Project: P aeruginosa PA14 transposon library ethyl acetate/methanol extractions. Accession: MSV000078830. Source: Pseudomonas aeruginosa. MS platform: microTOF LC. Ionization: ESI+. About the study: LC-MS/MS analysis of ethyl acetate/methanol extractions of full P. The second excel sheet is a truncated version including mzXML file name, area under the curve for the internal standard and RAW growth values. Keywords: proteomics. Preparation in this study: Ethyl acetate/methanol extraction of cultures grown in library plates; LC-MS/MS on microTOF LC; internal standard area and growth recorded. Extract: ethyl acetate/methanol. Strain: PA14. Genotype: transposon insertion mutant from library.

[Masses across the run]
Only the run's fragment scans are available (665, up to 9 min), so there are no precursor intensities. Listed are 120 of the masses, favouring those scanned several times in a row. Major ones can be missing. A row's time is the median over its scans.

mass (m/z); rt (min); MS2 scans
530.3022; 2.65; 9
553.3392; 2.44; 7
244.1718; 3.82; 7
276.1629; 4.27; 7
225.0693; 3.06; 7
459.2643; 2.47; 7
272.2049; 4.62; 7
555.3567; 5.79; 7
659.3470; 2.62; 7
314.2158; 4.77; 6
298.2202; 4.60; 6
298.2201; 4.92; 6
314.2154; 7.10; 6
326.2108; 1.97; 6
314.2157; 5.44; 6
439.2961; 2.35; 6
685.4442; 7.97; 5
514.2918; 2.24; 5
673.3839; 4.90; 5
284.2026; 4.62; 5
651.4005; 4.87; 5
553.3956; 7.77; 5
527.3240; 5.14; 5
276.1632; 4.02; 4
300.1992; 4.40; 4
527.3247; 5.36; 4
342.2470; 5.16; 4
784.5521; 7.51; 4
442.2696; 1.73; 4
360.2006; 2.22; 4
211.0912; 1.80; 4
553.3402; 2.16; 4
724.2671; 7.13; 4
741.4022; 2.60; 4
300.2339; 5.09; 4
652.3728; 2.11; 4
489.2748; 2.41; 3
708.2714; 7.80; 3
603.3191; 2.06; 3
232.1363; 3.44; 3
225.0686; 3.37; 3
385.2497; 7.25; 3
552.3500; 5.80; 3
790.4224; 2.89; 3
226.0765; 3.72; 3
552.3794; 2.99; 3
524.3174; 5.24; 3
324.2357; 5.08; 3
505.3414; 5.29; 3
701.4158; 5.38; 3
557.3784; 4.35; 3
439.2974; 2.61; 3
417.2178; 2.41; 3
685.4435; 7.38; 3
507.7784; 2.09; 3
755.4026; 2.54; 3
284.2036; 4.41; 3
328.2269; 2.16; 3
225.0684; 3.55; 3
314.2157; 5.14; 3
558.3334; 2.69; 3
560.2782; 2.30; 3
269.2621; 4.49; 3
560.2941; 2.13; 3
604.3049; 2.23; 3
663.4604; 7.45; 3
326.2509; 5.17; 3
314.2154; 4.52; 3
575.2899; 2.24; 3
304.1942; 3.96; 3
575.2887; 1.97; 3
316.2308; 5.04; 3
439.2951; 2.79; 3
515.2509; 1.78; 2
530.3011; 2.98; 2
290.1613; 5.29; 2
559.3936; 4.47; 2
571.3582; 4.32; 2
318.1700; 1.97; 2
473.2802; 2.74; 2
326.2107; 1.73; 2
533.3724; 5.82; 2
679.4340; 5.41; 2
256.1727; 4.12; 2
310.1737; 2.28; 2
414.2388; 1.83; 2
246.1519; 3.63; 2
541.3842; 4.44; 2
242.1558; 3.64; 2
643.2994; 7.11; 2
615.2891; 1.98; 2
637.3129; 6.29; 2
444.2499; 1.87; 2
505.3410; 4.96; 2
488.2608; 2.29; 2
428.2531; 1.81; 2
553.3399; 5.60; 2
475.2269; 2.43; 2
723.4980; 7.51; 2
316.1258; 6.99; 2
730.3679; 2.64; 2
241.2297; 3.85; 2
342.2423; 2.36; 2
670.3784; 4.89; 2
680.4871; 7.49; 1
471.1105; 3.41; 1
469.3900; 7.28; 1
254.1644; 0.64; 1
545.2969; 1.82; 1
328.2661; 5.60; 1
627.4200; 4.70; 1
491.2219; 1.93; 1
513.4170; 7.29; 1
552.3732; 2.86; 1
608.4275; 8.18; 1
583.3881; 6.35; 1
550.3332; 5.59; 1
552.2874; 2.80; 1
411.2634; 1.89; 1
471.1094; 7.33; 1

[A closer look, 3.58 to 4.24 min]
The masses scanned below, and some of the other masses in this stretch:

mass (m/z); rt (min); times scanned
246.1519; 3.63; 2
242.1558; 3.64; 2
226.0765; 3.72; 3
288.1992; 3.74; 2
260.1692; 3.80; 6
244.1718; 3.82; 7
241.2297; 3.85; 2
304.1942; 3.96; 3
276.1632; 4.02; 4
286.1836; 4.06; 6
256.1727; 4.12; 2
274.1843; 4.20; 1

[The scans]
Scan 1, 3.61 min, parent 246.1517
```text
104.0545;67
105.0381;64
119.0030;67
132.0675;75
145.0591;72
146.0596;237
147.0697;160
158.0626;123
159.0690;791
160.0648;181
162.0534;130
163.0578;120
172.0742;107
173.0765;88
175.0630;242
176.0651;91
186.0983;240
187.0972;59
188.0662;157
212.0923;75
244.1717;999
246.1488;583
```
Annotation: Reads as calcium adduct ion (CaC14H24N+).

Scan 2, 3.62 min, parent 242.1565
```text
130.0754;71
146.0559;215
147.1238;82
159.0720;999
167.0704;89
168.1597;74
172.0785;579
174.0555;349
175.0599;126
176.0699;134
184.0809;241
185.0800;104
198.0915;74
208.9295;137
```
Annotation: Tentative composition C16H20NO+. A better scan would help confirm this. Some main peaks are unassigned, so the spectrum may be mixed.

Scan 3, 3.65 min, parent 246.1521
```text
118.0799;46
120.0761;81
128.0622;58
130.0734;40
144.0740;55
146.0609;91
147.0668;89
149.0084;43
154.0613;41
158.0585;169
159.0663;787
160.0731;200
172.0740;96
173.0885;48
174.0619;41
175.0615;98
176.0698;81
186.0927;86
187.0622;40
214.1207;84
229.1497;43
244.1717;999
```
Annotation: Reads as calcium adduct ion (CaC14H24N+).

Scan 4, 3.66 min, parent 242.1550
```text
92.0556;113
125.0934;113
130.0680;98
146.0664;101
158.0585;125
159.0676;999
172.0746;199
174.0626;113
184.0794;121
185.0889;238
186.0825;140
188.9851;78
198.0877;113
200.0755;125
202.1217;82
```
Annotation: Tentative composition C16H20NO+.
Peak formulas, by exact mass: 202.1217 C13H16NO+; 172.0746 C11H10NO+; 158.0585 C10H8NO+

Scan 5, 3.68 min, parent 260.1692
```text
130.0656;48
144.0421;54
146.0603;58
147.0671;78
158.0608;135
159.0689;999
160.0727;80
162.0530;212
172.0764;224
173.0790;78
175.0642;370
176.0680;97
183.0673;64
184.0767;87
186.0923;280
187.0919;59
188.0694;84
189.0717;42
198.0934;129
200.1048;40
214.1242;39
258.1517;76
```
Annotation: Reads as calcium adduct ion (CaC15H26N+).

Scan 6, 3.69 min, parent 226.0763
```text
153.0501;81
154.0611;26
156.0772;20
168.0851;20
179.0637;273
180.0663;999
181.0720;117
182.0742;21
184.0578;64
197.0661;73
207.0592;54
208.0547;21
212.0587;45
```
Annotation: Reads as calcium adduct ion (CaC6H18O6+). A better scan would help confirm this.

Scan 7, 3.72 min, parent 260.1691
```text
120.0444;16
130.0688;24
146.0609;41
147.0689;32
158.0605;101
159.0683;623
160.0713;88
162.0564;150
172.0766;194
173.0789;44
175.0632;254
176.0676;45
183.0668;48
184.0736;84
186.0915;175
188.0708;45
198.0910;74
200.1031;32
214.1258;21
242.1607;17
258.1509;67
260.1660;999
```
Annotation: Reads as calcium adduct ion (CaC15H26N+).

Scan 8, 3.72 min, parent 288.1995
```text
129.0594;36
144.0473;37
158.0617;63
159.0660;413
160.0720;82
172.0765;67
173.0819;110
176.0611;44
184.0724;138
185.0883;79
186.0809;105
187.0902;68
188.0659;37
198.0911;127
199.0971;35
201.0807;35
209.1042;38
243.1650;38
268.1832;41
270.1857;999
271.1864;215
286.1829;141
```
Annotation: Tentative composition C18H26NO2+. A better scan would help confirm this.
Peak formulas, by exact mass: 270.1857 C18H24NO+; 172.0765 C11H10NO+; 158.0617 C10H8NO+

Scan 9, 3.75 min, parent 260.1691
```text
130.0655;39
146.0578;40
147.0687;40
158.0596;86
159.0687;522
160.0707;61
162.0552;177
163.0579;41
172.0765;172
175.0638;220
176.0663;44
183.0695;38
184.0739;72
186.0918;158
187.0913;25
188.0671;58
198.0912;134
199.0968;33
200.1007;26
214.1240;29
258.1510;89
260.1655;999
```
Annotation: Reads as calcium adduct ion (CaC15H26N+).

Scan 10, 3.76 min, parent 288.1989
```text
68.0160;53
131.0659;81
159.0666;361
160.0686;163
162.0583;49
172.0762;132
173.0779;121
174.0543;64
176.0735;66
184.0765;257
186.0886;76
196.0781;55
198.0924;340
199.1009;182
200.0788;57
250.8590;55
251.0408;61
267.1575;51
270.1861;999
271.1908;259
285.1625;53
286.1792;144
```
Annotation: Tentative composition C18H26NO2+. A better scan would help confirm this.
Peak formulas, by exact mass: 270.1861 C18H24NO+; 174.0543 C10H8NO2+; 172.0762 C11H10NO+

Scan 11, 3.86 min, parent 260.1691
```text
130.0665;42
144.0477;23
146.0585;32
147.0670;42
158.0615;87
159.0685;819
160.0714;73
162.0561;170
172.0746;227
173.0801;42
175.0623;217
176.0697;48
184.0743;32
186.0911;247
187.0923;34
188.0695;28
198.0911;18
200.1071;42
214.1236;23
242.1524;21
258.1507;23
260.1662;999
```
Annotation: Reads as calcium adduct ion (CaC15H26N+).

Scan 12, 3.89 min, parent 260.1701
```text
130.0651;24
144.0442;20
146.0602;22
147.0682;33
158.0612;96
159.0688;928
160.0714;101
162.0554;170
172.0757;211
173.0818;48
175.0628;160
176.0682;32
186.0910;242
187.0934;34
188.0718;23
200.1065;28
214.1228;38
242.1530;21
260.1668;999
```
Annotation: Reads as calcium adduct ion (CaC15H26N+).

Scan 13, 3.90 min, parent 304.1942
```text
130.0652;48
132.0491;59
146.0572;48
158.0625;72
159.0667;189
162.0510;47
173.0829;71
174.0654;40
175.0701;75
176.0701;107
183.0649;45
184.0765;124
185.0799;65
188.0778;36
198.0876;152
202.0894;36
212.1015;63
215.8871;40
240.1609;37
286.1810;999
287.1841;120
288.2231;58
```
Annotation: Tentative composition C18H26NO3+.
Peak formulas, by exact mass: 286.1810 C18H24NO2+; 176.0701 C10H10NO2+; 130.0652 C9H8N+

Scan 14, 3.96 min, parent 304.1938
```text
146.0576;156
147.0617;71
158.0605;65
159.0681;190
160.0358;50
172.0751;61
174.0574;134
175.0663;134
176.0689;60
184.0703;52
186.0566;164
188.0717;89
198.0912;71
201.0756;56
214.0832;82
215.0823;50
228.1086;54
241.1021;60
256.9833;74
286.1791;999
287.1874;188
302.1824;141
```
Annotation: Tentative composition C18H26NO3+.
Peak formulas, by exact mass: 286.1791 C18H24NO2+; 188.0717 C11H10NO2+; 172.0751 C11H10NO+; 158.0605 C10H8NO+

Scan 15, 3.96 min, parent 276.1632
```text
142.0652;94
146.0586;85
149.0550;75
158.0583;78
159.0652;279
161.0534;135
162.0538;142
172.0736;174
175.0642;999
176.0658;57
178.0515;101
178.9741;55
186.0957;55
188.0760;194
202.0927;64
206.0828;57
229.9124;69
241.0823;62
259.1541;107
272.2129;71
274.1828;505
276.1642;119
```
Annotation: Likely formula C16H21NO3 ([M+H]+, ion C16H22NO3+). A better scan would help confirm this.
Candidates, with the chance of each: 2-heptyl-1,3-dihydroxyquinolin-4-one, CCCCCCCc1c(O)c(=O)c2ccccc2n1O as [M+H]+ 10%; 1-hydroxy-2-(7-hydroxyheptyl)quinolin-1-ium-4-ol, OCCCCCCCc1cc(O)c2ccccc2[n+]1O as [M+H]+ 8%; 3-hydroxy-2-(7-hydroxyheptyl)-1H-quinolin-4-one, OCCCCCCCc1nc2ccccc2c(O)c1O as [M+H]+ (in silico) 8%; none of these 74%
Peak formulas, by exact mass: 206.0828 C11H12NO3+; 178.0515 C9H8NO3+; 172.0736 C11H10NO+; 162.0538 C9H8NO2+; 158.0583 C10H8NO+; 146.0586 C9H8NO+; 142.0652 C10H8N+

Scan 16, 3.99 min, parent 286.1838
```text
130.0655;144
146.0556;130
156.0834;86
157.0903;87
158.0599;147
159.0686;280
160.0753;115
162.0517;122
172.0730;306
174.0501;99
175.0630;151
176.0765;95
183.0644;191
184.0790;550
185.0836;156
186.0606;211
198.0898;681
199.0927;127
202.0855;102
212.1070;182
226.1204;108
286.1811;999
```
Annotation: [M+H]+ of C18H23NO2; best candidate, uncertain: 1-hydroxy-2-(non-1-en-1-yl)quinolin-4-one, CCCCCCCC=Cc1cc(=O)c2ccccc2n1O.

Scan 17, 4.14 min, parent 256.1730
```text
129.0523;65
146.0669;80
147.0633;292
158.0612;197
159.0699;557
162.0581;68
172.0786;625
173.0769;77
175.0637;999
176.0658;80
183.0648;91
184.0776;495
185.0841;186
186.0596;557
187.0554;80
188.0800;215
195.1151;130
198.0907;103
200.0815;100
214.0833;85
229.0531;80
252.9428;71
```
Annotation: Tentative composition C17H22NO+. A better scan would help confirm this. Some main peaks are unassigned, so the spectrum may be mixed.

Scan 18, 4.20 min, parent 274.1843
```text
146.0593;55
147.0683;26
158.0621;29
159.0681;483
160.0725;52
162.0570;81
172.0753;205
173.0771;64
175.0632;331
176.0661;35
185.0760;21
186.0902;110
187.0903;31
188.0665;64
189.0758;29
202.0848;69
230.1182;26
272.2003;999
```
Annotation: Reads as calcium adduct ion (CaC16H28N+).

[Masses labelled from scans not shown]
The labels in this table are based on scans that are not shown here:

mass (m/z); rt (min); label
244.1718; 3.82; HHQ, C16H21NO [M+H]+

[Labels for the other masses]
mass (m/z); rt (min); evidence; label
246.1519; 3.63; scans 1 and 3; probably a calcium adduct ion
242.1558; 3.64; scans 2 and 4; tentatively C16H20NO+ (the spectrum may be mixed)
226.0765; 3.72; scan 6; probably a calcium adduct ion
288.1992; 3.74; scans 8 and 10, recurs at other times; tentatively C18H26NO2+ (perhaps background, or a peak's tail)
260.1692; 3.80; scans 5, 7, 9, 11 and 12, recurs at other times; probably a calcium adduct ion (perhaps background, or a peak's tail)
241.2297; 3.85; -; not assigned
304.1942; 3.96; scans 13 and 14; tentatively C18H26NO3+
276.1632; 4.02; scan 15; probably C16H21NO3 [M+H]+
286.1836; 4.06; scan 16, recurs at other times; tentatively 1-hydroxy-2-(non-1-en-1-yl)quinolin-4-one, C18H23NO2 [M+H]+ (perhaps background, or a peak's tail)
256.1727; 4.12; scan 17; tentatively C17H22NO+ (the spectrum may be mixed)
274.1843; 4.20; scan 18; probably a calcium adduct ion